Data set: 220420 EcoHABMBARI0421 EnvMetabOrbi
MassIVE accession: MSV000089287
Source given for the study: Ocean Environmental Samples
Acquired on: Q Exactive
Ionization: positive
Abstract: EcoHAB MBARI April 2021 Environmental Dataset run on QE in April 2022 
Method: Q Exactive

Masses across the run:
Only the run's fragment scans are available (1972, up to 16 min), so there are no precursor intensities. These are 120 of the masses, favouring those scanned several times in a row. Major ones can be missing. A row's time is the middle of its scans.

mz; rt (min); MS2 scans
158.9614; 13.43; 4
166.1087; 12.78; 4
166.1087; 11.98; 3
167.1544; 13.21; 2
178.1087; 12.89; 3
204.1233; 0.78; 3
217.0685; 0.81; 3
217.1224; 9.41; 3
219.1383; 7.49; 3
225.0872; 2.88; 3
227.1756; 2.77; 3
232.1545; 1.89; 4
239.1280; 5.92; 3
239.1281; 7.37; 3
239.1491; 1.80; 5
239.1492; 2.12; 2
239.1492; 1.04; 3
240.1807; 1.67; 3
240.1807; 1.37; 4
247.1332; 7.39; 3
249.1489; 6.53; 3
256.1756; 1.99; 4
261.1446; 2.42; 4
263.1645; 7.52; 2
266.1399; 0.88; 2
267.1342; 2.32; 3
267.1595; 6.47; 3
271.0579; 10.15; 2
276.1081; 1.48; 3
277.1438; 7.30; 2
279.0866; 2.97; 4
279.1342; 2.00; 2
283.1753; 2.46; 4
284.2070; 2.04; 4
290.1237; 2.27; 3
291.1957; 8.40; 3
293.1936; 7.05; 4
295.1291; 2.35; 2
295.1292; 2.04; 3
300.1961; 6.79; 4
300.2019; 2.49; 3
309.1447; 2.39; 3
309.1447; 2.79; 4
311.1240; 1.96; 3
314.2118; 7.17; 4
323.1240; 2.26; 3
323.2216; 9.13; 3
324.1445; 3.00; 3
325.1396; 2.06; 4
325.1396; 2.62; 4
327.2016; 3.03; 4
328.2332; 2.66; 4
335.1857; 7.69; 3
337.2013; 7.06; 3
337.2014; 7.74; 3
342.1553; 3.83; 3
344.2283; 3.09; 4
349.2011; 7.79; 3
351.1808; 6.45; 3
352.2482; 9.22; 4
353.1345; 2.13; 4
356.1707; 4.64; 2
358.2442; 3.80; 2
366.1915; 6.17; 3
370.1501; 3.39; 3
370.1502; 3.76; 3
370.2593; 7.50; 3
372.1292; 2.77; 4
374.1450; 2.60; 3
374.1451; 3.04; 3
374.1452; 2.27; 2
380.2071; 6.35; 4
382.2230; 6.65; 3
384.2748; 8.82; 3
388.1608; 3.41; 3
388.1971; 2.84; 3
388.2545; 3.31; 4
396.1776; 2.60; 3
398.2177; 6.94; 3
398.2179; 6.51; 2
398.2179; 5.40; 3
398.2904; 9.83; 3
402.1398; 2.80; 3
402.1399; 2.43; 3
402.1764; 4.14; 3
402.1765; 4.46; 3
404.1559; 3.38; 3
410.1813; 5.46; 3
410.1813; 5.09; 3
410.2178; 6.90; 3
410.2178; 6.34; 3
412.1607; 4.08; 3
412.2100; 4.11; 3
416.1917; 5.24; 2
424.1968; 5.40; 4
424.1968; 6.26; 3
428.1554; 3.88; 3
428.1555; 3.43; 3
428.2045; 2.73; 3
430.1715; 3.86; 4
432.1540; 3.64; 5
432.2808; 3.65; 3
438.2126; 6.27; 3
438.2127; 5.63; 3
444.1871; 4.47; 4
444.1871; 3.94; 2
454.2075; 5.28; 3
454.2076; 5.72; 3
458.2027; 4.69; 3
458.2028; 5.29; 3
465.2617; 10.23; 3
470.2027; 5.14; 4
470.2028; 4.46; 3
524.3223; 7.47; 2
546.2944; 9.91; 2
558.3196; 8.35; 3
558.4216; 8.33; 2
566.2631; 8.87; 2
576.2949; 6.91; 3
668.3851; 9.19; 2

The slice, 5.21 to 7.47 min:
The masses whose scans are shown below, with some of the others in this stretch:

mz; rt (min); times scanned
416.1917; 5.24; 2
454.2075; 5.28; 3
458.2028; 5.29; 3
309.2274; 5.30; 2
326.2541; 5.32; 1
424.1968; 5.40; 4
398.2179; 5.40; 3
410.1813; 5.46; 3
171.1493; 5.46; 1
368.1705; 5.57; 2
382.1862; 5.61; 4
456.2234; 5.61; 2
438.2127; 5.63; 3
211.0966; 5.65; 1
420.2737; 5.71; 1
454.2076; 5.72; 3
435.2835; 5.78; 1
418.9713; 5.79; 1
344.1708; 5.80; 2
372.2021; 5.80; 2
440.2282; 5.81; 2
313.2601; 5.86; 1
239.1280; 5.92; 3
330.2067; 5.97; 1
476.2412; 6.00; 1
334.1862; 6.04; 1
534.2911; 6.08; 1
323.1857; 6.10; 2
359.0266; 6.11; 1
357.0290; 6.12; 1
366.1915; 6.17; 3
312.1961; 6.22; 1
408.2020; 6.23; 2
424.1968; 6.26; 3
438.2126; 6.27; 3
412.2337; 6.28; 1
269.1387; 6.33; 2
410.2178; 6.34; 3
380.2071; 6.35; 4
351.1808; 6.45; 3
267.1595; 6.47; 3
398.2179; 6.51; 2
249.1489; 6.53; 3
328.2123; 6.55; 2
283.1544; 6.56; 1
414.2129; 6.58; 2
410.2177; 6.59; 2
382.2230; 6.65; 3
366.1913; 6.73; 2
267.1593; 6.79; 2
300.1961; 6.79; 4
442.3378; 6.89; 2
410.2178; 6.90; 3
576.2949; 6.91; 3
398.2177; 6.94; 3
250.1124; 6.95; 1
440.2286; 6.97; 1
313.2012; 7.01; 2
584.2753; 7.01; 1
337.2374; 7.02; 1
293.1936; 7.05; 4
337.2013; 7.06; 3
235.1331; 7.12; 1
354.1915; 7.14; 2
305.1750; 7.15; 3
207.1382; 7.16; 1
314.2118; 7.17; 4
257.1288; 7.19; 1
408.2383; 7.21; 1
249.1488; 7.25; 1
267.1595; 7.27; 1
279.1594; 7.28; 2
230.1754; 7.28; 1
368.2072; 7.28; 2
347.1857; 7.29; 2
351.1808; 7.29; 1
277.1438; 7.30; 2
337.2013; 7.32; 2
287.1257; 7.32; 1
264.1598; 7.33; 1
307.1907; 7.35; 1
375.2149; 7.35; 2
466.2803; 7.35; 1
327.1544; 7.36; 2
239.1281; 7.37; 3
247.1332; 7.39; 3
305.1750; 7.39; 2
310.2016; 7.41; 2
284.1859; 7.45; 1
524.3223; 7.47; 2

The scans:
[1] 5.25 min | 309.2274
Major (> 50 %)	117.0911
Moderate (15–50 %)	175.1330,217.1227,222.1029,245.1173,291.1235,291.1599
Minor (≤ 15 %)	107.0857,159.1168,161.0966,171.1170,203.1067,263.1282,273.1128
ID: C15H33O6+; most likely C15H32O6 as [M+H]+. No structure assigned.

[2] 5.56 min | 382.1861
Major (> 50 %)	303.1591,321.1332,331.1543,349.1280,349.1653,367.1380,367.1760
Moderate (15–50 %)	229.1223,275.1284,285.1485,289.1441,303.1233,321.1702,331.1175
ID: Best ion formula, uncertain: C19H28NO7+. Estimated probability 0.69.
Fragment ions:
229.1223 = C15H17O2+
275.1284 = C16H19O4+
285.1485 = C18H21O3+
289.1441 = C17H21O4+ (C2H7NO3 lost)
303.1233 = C17H19O5+
303.1591 = C18H23O4+ (CH5NO3 lost)
321.1332 = C17H21O6+ (C2H7NO lost)
321.1702 = C18H25O5+ (CH3NO2 lost)

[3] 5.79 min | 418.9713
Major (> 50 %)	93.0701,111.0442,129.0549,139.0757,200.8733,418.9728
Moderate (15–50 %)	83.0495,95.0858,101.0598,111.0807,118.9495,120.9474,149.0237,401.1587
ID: Low-mass fragments fit 139.0757 C8H11O2+, 129.0549 C6H9O3+, 111.0807 C7H11O+, 111.0442 C6H7O2+, 101.0598 C5H9O2+, 95.0858 C7H11+, 93.0701 C7H9+, 83.0495 C5H7O+.

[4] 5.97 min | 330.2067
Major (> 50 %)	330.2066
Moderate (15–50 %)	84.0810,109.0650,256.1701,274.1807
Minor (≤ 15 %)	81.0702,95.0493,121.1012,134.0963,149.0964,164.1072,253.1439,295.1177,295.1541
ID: Best ion formula, uncertain: C20H28NO3+. Estimated probability 0.77.
Fragment ions:
81.0702 = C6H9+
84.0810 = C5H10N+
95.0493 = C6H7O+
109.0650 = C7H9O+
121.1012 = C9H13+
134.0963 = C9H12N+
149.0964 = C10H13O+
164.1072 = C10H14NO+
256.1701 = C17H22NO+ (C3H6O2 lost)
274.1807 = C17H24NO2+ (C3H4O lost)
330.2066 = C20H28NO3+ (precursor)

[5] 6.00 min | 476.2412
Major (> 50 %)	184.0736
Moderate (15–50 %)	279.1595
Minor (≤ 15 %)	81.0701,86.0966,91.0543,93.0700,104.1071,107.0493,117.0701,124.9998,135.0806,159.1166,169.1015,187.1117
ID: Tentatively the lipid LPC 14:4;O (C22H38NO8P, [M+H]+). Estimated probability 0.53.
Fragment ions:
81.0701 = C6H9+
86.0966 = C5H12N+
91.0543 = C7H7+
93.0700 = C7H9+
104.1071 = C5H14NO+
107.0493 = C7H7O+
117.0701 = C9H9+
124.9998 = C2H6O4P+
135.0806 = C9H11O+
159.1166 = C12H15+
169.1015 = C13H13+
184.0736 = C5H15NO4P+
187.1117 = C13H15O+
279.1595 = C16H23O4+

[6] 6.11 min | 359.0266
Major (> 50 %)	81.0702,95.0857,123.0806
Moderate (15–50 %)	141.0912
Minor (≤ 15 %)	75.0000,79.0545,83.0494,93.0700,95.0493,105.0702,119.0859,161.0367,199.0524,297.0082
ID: Low-mass fragments fit 141.0912 C8H13O2+, 123.0806 C8H11O+, 119.0859 C9H11+, 105.0702 C8H9+, 95.0857 C7H11+, 93.0700 C7H9+, 81.0702 C6H9+, 79.0545 C6H7+.

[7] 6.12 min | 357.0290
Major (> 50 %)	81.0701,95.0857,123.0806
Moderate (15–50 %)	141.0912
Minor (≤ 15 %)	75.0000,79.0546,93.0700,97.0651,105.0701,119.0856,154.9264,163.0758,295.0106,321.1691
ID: Low-mass fragments fit 141.0912 C8H13O2+, 123.0806 C8H11O+, 119.0856 C9H11+, 105.0701 C8H9+, 95.0857 C7H11+, 93.0700 C7H9+, 81.0701 C6H9+, 79.0546 C6H7+. Tentative formulas, best first: C16H15Cl2O5+, score 0.21.

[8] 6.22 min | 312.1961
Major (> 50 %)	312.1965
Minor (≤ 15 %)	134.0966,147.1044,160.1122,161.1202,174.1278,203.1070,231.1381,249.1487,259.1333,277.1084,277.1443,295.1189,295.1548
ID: Low-mass fragments fit 174.1278 C12H16N+, 160.1122 C11H14N+, 134.0966 C9H12N+.

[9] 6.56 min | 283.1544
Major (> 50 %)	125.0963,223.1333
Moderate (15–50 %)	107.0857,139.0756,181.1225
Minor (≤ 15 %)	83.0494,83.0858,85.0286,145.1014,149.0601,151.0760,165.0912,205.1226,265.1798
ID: C15H23O5+; most likely C15H22O5 as [M+H]+. No structure assigned. Estimated probability 0.87.
Fragment ions:
83.0494 = C5H7O+
83.0858 = C6H11+
107.0857 = C8H11+
125.0963 = C8H13O+
139.0756 = C8H11O2+
149.0601 = C9H9O2+
151.0760 = C9H11O2+
165.0912 = C10H13O2+
181.1225 = C11H17O2+
205.1226 = C13H17O2+ (C2H6O3 lost)
223.1333 = C13H19O3+ (C2H4O2 lost)

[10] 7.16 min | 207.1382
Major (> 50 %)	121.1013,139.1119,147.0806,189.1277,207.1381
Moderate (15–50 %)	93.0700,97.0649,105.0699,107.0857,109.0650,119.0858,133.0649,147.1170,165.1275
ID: Ion formula C13H19O2+; adduct and structure open. Estimated probability 1.00.
Fragment ions:
93.0700 = C7H9+
97.0649 = C6H9O+
105.0699 = C8H9+
107.0857 = C8H11+
109.0650 = C7H9O+ (C6H10O lost)
119.0858 = C9H11+ (C4H8O2 lost)
121.1013 = C9H13+ (C4H6O2 lost)
133.0649 = C9H9O+ (C4H10O lost)
139.1119 = C9H15O+ (C4H4O lost)
147.0806 = C10H11O+ (C3H8O lost)
147.1170 = C11H15+ (C2H4O2 lost)
165.1275 = C11H17O+ (C2H2O lost)
189.1277 = C13H17O+ (H2O lost)
207.1381 = C13H19O2+ (precursor)

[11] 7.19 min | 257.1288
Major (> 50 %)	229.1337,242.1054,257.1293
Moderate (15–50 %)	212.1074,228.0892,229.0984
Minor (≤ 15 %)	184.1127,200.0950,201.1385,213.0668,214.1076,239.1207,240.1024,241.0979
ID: Ion formula C15H17N2O2+; adduct and structure open. Estimated probability 1.00.
Fragment ions:
184.1127 = C13H14N+ (C2H3NO2 lost)
200.0950 = C12H12N2O+•
201.1385 = C13H17N2+ (C2O2 lost)
212.1074 = C14H14NO+ (CH3NO lost)
213.0668 = C12H9N2O2+ (C3H8 lost)
228.0892 = C13H12N2O2+•
229.0984 = C13H13N2O2+ (C2H4 lost)
229.1337 = C14H17N2O+ (CO lost)
240.1024 = C15H14NO2+ (NH3 lost)
241.0979 = C14H13N2O2+ (CH4 lost)
242.1054 = C14H14N2O2+•
257.1293 = C15H17N2O2+ (precursor)

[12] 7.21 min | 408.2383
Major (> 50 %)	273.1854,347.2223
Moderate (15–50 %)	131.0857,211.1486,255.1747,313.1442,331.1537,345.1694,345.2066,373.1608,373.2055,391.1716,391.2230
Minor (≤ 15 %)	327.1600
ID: C22H34NO6+; most likely C22H30O6 as [M+NH4]+. No structure assigned. Estimated probability 0.95.
Fragment ions:
131.0857 = C10H11+
211.1486 = C16H19+
255.1747 = C18H23O+
273.1854 = C18H25O2+
313.1442 = C19H21O4+
327.1600 = C20H23O4+
331.1537 = C19H23O5+
345.1694 = C20H25O5+
345.2066 = C21H29O4+ (CH5NO2 lost)
347.2223 = C21H31O4+ (CH3NO2 lost)

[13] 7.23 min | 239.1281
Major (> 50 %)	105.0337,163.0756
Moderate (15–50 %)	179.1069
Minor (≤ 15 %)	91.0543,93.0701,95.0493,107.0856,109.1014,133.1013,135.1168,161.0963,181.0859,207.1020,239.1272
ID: Ion formula C13H19O4+; adduct and structure open. Estimated probability 1.00.
Fragment ions:
105.0337 = C7H5O+
107.0856 = C8H11+
133.1013 = C10H13+
161.0963 = C11H13O+ (C2H6O3 lost)
163.0756 = C10H11O2+ (C3H8O2 lost)
179.1069 = C11H15O2+ (C2H4O2 lost)
239.1272 = C13H19O4+ (precursor)

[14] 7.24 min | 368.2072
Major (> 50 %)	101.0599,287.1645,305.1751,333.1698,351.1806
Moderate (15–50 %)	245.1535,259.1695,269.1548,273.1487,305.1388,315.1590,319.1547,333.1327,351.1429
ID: C19H30NO6+; most likely C19H26O6 as [M+NH4]+. No structure assigned. Estimated probability 0.97.
Fragment ions:
101.0599 = C5H9O2+
245.1535 = C16H21O2+
259.1695 = C17H23O2+
269.1548 = C18H21O2+
273.1487 = C17H21O3+
287.1645 = C18H23O3+
305.1388 = C17H21O5+
305.1751 = C18H25O4+ (CH5NO2 lost)
315.1590 = C19H23O4+ (2 H2O + NH3 lost)
319.1547 = C18H23O5+
333.1698 = C19H25O5+ (H2O + NH3 lost)
351.1806 = C19H27O6+ (NH3 lost)

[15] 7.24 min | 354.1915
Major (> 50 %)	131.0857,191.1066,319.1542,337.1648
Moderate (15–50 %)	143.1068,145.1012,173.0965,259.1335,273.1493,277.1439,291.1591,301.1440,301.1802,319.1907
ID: C18H28NO6+; most likely C18H24O6 as [M+NH4]+. No structure assigned. Estimated probability 0.99.
Fragment ions:
131.0857 = C10H11+
143.1068 = C8H15O2+
145.1012 = C11H13+
173.0965 = C12H13O+
191.1066 = C12H15O2+
259.1335 = C16H19O3+
273.1493 = C17H21O3+
277.1439 = C16H21O4+ (C2H7NO2 lost)
291.1591 = C17H23O4+ (CH5NO2 lost)
301.1440 = C18H21O4+ (2 H2O + NH3 lost)
319.1542 = C18H23O5+ (H2O + NH3 lost)
337.1648 = C18H25O6+ (NH3 lost)

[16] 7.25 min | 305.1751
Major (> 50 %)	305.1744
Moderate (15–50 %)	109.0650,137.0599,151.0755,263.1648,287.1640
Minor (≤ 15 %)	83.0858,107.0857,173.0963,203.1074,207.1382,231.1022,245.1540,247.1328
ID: Ion formula C18H25O4+; adduct and structure open. Estimated probability 1.00.
Fragment ions:
83.0858 = C6H11+
107.0857 = C8H11+
109.0650 = C7H9O+
137.0599 = C8H9O2+
151.0755 = C9H11O2+
173.0963 = C12H13O+
203.1074 = C13H15O2+
207.1382 = C13H19O2+ (C5H6O2 lost)
231.1022 = C14H15O3+ (C4H10O lost)
245.1540 = C16H21O2+ (C2H4O2 lost)
247.1328 = C15H19O3+ (C3H6O lost)
263.1648 = C16H23O3+ (C2H2O lost)
287.1640 = C18H23O3+ (H2O lost)
305.1744 = C18H25O4+ (precursor)

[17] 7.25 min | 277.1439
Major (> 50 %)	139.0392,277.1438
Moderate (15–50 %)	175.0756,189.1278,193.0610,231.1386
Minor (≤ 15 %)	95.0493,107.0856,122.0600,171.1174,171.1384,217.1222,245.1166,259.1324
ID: Ion formula C16H21O4+; adduct and structure open. Estimated probability 1.00.
Fragment ions:
95.0493 = C6H7O+
107.0856 = C8H11+
139.0392 = C7H7O3+
171.1174 = C13H15+
175.0756 = C11H11O2+
189.1278 = C13H17O+ (C3H4O3 lost)
217.1222 = C14H17O2+ (C2H4O2 lost)
231.1386 = C15H19O2+ (CH2O2 lost)
245.1166 = C15H17O3+ (CH4O lost)
259.1324 = C16H19O3+ (H2O lost)
277.1438 = C16H21O4+ (precursor)

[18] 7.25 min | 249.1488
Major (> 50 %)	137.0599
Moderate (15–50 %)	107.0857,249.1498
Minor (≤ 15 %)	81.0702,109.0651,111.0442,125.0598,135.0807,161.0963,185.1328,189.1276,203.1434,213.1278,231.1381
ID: Ion formula C15H21O3+; adduct and structure open. Estimated probability 1.00.
Fragment ions:
81.0702 = C6H9+
107.0857 = C8H11+
109.0651 = C7H9O+
111.0442 = C6H7O2+
125.0598 = C7H9O2+
135.0807 = C9H11O+
137.0599 = C8H9O2+
161.0963 = C11H13O+ (C4H8O2 lost)
185.1328 = C14H17+ (CH2O2 + H2O lost)
189.1276 = C13H17O+ (C2H4O2 lost)
203.1434 = C14H19O+ (CH2O2 lost)
213.1278 = C15H17O+ (2 H2O lost)
231.1381 = C15H19O2+ (H2O lost)
249.1498 = C15H21O3+ (precursor)

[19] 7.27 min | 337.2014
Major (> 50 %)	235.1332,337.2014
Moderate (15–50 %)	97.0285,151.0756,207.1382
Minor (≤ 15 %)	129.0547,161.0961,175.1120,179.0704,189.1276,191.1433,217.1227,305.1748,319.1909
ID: Ion formula C19H29O5+; adduct and structure open. Estimated probability 1.00.
Fragment ions:
97.0285 = C5H5O2+
129.0547 = C6H9O3+
151.0756 = C9H11O2+
175.1120 = C12H15O+
189.1276 = C13H17O+
191.1433 = C13H19O+
207.1382 = C13H19O2+
217.1227 = C14H17O2+
235.1332 = C14H19O3+
305.1748 = C18H25O4+ (CH4O lost)
337.2014 = C19H29O5+ (precursor)

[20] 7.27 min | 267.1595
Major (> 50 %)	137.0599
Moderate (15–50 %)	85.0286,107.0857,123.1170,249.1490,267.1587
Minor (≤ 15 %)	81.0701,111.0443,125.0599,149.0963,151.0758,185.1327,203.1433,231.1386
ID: Ion formula C15H23O4+; adduct and structure open. Estimated probability 1.00.
Fragment ions:
81.0701 = C6H9+
85.0286 = C4H5O2+
107.0857 = C8H11+
111.0443 = C6H7O2+
123.1170 = C9H15+
125.0599 = C7H9O2+
137.0599 = C8H9O2+
149.0963 = C10H13O+
151.0758 = C9H11O2+
185.1327 = C14H17+
203.1433 = C14H19O+ (CH2O2 + H2O lost)
231.1386 = C15H19O2+ (2 H2O lost)
249.1490 = C15H21O3+ (H2O lost)
267.1587 = C15H23O4+ (precursor)

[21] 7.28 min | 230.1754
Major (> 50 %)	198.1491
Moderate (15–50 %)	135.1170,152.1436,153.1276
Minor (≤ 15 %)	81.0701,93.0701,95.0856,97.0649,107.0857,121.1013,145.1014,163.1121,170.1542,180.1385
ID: C12H24NO3+; most likely C12H23NO3 as [M+H]+. No structure assigned. Estimated probability 1.00.
Fragment ions:
81.0701 = C6H9+
93.0701 = C7H9+
95.0856 = C7H11+
97.0649 = C6H9O+
107.0857 = C8H11+
135.1170 = C10H15+
152.1436 = C10H18N+ (C2H6O3 lost)
153.1276 = C10H17O+ (C2H7NO2 lost)
163.1121 = C11H15O+
170.1542 = C10H20NO+ (C2H4O2 lost)
180.1385 = C11H18NO+
198.1491 = C11H20NO2+ (CH4O lost)

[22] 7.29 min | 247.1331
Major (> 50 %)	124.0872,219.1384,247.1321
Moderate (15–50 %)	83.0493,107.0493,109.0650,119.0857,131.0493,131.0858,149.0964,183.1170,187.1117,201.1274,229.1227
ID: Ion formula C15H19O3+; adduct and structure open. Estimated probability 1.00.
Fragment ions:
83.0493 = C5H7O+
107.0493 = C7H7O+
109.0650 = C7H9O+
119.0857 = C9H11+
131.0493 = C9H7O+
131.0858 = C10H11+
149.0964 = C10H13O+ (C5H6O2 lost)
183.1170 = C14H15+ (CH2O2 + H2O lost)
187.1117 = C13H15O+ (C2H4O2 lost)
201.1274 = C14H17O+ (CH2O2 lost)
219.1384 = C14H19O2+ (CO lost)
229.1227 = C15H17O2+ (H2O lost)
247.1321 = C15H19O3+ (precursor)

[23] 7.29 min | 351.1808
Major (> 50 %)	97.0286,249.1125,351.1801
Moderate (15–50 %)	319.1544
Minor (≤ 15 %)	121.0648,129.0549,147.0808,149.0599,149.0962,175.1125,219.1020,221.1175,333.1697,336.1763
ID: Ion formula C19H27O6+; adduct and structure open. Estimated probability 1.00.
Fragment ions:
97.0286 = C5H5O2+
121.0648 = C8H9O+
129.0549 = C6H9O3+
147.0808 = C10H11O+
149.0599 = C9H9O2+
149.0962 = C10H13O+
175.1125 = C12H15O+
219.1020 = C13H15O3+
221.1175 = C13H17O3+
249.1125 = C14H17O4+
319.1544 = C18H23O5+ (CH4O lost)
333.1697 = C19H25O5+ (H2O lost)
351.1801 = C19H27O6+ (precursor)

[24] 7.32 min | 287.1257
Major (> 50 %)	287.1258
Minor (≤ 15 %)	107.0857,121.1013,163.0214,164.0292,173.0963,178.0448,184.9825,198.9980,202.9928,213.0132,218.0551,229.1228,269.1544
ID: Ion formula C15H20NaO4+; adduct and structure open. This ion alone may not settle the call.

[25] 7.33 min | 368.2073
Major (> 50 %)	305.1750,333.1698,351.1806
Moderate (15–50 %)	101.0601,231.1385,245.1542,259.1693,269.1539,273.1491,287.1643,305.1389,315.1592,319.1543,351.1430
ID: C19H30NO6+; most likely C19H26O6 as [M+NH4]+. No structure assigned. Estimated probability 0.96.
Fragment ions:
101.0601 = C5H9O2+
231.1385 = C15H19O2+
245.1542 = C16H21O2+
259.1693 = C17H23O2+
269.1539 = C18H21O2+
273.1491 = C17H21O3+
287.1643 = C18H23O3+
305.1389 = C17H21O5+
305.1750 = C18H25O4+ (CH5NO2 lost)
315.1592 = C19H23O4+ (2 H2O + NH3 lost)
319.1543 = C18H23O5+
333.1698 = C19H25O5+ (H2O + NH3 lost)
351.1806 = C19H27O6+ (NH3 lost)

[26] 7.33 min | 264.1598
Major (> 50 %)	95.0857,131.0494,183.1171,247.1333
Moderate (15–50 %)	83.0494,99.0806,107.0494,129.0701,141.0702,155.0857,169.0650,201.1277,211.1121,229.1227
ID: C15H22NO3+; most likely C15H18O3 as [M+NH4]+. No structure assigned. Estimated probability 0.97.
Fragment ions:
83.0494 = C5H7O+
95.0857 = C7H11+
99.0806 = C6H11O+
107.0494 = C7H7O+
129.0701 = C10H9+
131.0494 = C9H7O+
141.0702 = C11H9+
155.0857 = C12H11+
169.0650 = C12H9O+
183.1171 = C14H15+
201.1277 = C14H17O+ (CH5NO2 lost)
211.1121 = C15H15O+ (2 H2O + NH3 lost)
229.1227 = C15H17O2+ (H2O + NH3 lost)
247.1333 = C15H19O3+ (NH3 lost)

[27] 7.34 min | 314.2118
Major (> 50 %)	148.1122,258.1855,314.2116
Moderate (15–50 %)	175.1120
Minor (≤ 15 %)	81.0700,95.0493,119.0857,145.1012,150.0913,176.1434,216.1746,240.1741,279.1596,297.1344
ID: Ion formula C20H28NO2+; adduct and structure open. Estimated probability 0.90.
Fragment ions:
81.0700 = C6H9+
95.0493 = C6H7O+
119.0857 = C9H11+
145.1012 = C11H13+
148.1122 = C10H14N+
150.0913 = C9H12NO+
175.1120 = C12H15O+
176.1434 = C12H18N+
216.1746 = C15H22N+ (C5H6O2 lost)
240.1741 = C17H22N+ (C3H6O2 lost)
258.1855 = C17H24NO+ (C3H4O lost)
314.2116 = C20H28NO2+ (precursor)

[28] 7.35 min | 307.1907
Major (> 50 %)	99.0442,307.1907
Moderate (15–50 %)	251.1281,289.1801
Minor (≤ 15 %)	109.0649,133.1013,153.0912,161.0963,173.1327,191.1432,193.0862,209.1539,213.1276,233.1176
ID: Ion formula C18H27O4+; adduct and structure open. Estimated probability 0.99.
Fragment ions:
99.0442 = C5H7O2+
153.0912 = C9H13O2+
161.0963 = C11H13O+
191.1432 = C13H19O+
209.1539 = C13H21O2+ (C5H6O2 lost)
213.1276 = C15H17O+
233.1176 = C14H17O3+ (C4H10O lost)
251.1281 = C14H19O4+ (C4H8 lost)
289.1801 = C18H25O3+ (H2O lost)
307.1907 = C18H27O4+ (precursor)

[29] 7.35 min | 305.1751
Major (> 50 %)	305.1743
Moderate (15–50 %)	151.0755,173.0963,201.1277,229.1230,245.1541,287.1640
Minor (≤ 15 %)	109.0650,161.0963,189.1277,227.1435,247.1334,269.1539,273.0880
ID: Ion formula C18H25O4+; adduct and structure open. Estimated probability 1.00.
Fragment ions:
109.0650 = C7H9O+
151.0755 = C9H11O2+
161.0963 = C11H13O+
173.0963 = C12H13O+
189.1277 = C13H17O+
201.1277 = C14H17O+
227.1435 = C16H19O+ (C2H6O3 lost)
229.1230 = C15H17O2+ (C3H8O2 lost)
245.1541 = C16H21O2+ (C2H4O2 lost)
247.1334 = C15H19O3+ (C3H6O lost)
269.1539 = C18H21O2+ (2 H2O lost)
287.1640 = C18H23O3+ (H2O lost)
305.1743 = C18H25O4+ (precursor)

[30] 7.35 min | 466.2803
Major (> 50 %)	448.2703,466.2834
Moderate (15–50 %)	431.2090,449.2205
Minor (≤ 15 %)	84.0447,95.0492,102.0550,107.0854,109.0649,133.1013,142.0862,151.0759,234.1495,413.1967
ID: Best ion formula, uncertain: C25H40NO7+. Estimated probability 0.88.
Fragment ions:
84.0447 = C4H6NO+
95.0492 = C6H7O+
102.0550 = C4H8NO2+
107.0854 = C8H11+
109.0649 = C7H9O+
133.1013 = C10H13+
142.0862 = C7H12NO2+
151.0759 = C9H11O2+
234.1495 = C14H20NO2+
448.2703 = C25H38NO6+ (H2O lost)
466.2834 = C25H40NO7+ (precursor)

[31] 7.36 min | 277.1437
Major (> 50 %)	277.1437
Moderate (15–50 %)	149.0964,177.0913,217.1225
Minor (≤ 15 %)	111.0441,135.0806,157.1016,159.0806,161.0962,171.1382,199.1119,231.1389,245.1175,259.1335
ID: Ion formula C16H21O4+; adduct and structure open. Estimated probability 0.99.
Fragment ions:
111.0441 = C6H7O2+
135.0806 = C9H11O+
149.0964 = C10H13O+
157.1016 = C12H13+
159.0806 = C11H11O+
161.0962 = C11H13O+
177.0913 = C11H13O2+
199.1119 = C14H15O+ (C2H6O3 lost)
217.1225 = C14H17O2+ (C2H4O2 lost)
231.1389 = C15H19O2+ (CH2O2 lost)
245.1175 = C15H17O3+ (CH4O lost)
259.1335 = C16H19O3+ (H2O lost)
277.1437 = C16H21O4+ (precursor)

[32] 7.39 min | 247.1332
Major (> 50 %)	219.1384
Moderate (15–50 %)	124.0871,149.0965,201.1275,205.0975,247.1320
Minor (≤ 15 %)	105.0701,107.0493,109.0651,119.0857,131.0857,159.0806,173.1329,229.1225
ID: Appears at about the same time as scan 26, and the two masses fit one molecule, C15H18O3, as [M+NH4]+ there and [M+H]+ here. So this ion is probably C15H19O3+.
Fragment ions:
105.0701 = C8H9+
107.0493 = C7H7O+
109.0651 = C7H9O+
119.0857 = C9H11+
131.0857 = C10H11+
149.0965 = C10H13O+ (C5H6O2 lost)
159.0806 = C11H11O+ (C4H8O2 lost)
173.1329 = C13H17+ (C2H2O3 lost)
201.1275 = C14H17O+ (CH2O2 lost)
219.1384 = C14H19O2+ (CO lost)
229.1225 = C15H17O2+ (H2O lost)
247.1320 = C15H19O3+ (precursor)

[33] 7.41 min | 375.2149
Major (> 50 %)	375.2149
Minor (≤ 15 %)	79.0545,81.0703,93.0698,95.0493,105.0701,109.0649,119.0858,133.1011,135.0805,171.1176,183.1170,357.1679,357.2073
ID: C20H32NaO5+; most likely C20H32O5 as [M+Na]+. No structure assigned. A better scan would help confirm this. Estimated probability 0.78.
Fragment ions:
79.0545 = C6H7+
81.0703 = C6H9+
93.0698 = C7H9+
95.0493 = C6H7O+
105.0701 = C8H9+
109.0649 = C7H9O+
119.0858 = C9H11+
133.1011 = C10H13+
135.0805 = C9H11O+
171.1176 = C13H15+
183.1170 = C14H15+
375.2149 = C20H32NaO5+ (precursor)
Structure candidates for C20H32O5 [M+Na]+, most likely first:
PGI2, CCCCCC(O)C=CC1C(O)CC2OC(=CCCCC(=O)O)CC21 (0.32)
PGF3alpha (LMFA03010138), CCC=CCC(O)C=CC1C(O)CC(O)C1CC=CCCCC(=O)O (0.07)
something else (0.61)

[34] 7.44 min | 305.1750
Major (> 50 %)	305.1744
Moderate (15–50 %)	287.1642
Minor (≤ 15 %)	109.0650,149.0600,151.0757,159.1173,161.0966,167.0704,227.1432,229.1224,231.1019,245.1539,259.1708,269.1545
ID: Ion formula C18H25O4+; adduct and structure open. Estimated probability 1.00.
Fragment ions:
109.0650 = C7H9O+
149.0600 = C9H9O2+
151.0757 = C9H11O2+
159.1173 = C12H15+
161.0966 = C11H13O+
167.0704 = C9H11O3+
227.1432 = C16H19O+ (C2H6O3 lost)
229.1224 = C15H17O2+ (C3H8O2 lost)
231.1019 = C14H15O3+ (C4H10O lost)
245.1539 = C16H21O2+ (C2H4O2 lost)
269.1545 = C18H21O2+ (2 H2O lost)
287.1642 = C18H23O3+ (H2O lost)
305.1744 = C18H25O4+ (precursor)

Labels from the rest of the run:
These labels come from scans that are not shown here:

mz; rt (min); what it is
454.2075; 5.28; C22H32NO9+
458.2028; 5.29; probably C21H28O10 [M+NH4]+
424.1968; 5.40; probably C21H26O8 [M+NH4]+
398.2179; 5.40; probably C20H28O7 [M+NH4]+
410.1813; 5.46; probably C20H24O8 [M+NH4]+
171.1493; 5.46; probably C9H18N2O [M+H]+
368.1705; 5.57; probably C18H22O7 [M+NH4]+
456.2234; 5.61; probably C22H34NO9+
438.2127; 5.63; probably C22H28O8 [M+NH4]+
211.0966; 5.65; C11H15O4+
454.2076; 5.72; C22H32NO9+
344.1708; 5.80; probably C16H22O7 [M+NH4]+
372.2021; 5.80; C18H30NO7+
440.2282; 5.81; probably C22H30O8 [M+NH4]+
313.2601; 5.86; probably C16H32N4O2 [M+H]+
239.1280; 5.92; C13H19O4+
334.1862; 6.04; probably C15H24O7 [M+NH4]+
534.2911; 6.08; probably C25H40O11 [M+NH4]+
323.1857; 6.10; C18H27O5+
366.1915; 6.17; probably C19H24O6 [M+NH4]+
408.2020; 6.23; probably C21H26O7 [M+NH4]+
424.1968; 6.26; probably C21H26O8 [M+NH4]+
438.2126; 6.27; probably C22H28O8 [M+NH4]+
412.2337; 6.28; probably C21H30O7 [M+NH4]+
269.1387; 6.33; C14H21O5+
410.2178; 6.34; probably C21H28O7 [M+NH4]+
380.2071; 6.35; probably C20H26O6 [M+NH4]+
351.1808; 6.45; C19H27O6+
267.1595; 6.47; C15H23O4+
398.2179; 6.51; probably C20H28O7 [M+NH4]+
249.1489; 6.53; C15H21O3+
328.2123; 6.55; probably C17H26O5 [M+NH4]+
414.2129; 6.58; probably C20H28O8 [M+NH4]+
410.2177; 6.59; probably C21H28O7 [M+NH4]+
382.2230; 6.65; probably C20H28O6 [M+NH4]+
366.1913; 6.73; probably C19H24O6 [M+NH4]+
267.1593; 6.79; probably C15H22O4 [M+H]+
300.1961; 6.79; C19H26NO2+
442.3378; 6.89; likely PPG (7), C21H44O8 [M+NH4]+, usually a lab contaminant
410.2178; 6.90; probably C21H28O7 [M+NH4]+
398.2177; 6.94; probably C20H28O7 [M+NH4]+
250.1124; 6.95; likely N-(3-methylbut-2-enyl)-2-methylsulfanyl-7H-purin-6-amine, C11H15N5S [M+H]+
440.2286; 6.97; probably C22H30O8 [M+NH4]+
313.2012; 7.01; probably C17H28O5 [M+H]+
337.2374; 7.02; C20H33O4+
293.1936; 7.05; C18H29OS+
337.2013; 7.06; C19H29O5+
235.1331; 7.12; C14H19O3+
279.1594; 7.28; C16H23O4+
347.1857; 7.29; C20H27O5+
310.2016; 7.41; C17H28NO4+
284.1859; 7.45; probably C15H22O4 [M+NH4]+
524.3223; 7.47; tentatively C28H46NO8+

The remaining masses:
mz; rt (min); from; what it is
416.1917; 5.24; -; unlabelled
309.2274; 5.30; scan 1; probably C15H32O6 [M+H]+
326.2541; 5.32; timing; probably [M+NH4]+ of the molecule that gives 309.2274 (C15H32O6)
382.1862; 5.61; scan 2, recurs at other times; tentatively C19H28NO7+ (perhaps background, or a peak's tail)
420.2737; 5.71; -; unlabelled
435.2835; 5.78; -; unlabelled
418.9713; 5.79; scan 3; unlabelled
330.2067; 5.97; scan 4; tentatively C20H28NO3+
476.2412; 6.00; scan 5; tentatively LPC 14:4;O, C22H38NO8P [M+H]+
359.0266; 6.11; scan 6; unlabelled
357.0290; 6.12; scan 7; unlabelled
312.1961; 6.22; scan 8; unlabelled
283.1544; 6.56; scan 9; probably C15H22O5 [M+H]+
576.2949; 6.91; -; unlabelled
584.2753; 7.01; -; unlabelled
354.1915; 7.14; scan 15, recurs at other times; probably C18H24O6 [M+NH4]+ (perhaps background, or a peak's tail)
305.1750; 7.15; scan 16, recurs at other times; C18H25O4+ (perhaps background, or a peak's tail)
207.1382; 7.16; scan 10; C13H19O2+
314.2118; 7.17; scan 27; C20H28NO2+
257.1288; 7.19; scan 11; C15H17N2O2+
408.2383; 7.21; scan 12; probably C22H30O6 [M+NH4]+
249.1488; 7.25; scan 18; C15H21O3+
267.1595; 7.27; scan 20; C15H23O4+
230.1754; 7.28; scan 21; probably C12H23NO3 [M+H]+
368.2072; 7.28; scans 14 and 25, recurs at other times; probably C19H26O6 [M+NH4]+ (perhaps background, or a peak's tail)
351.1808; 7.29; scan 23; C19H27O6+
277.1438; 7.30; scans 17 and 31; C16H21O4+
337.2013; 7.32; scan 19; C19H29O5+
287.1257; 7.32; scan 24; probably C15H20NaO4+
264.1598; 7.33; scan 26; probably C15H18O3 [M+NH4]+
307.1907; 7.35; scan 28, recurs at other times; C18H27O4+ (perhaps background, or a peak's tail)
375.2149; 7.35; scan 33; probably C20H32O5 [M+Na]+
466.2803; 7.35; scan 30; tentatively C25H40NO7+
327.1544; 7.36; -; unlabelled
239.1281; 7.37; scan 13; C13H19O4+
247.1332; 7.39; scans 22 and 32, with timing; probably [M+H]+ of the molecule that gives 264.1598 (C15H18O3)
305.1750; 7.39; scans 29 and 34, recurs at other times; C18H25O4+ (perhaps background, or a peak's tail)

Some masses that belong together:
- At 5.30 min, 2 masses probably come from one molecule, C15H32O6: 309.2274 [M+H]+ and 326.2541 [M+NH4]+.
- At 7.33 min, 2 masses probably come from one molecule, C15H18O3: 264.1598 [M+NH4]+ and 247.1332 [M+H]+.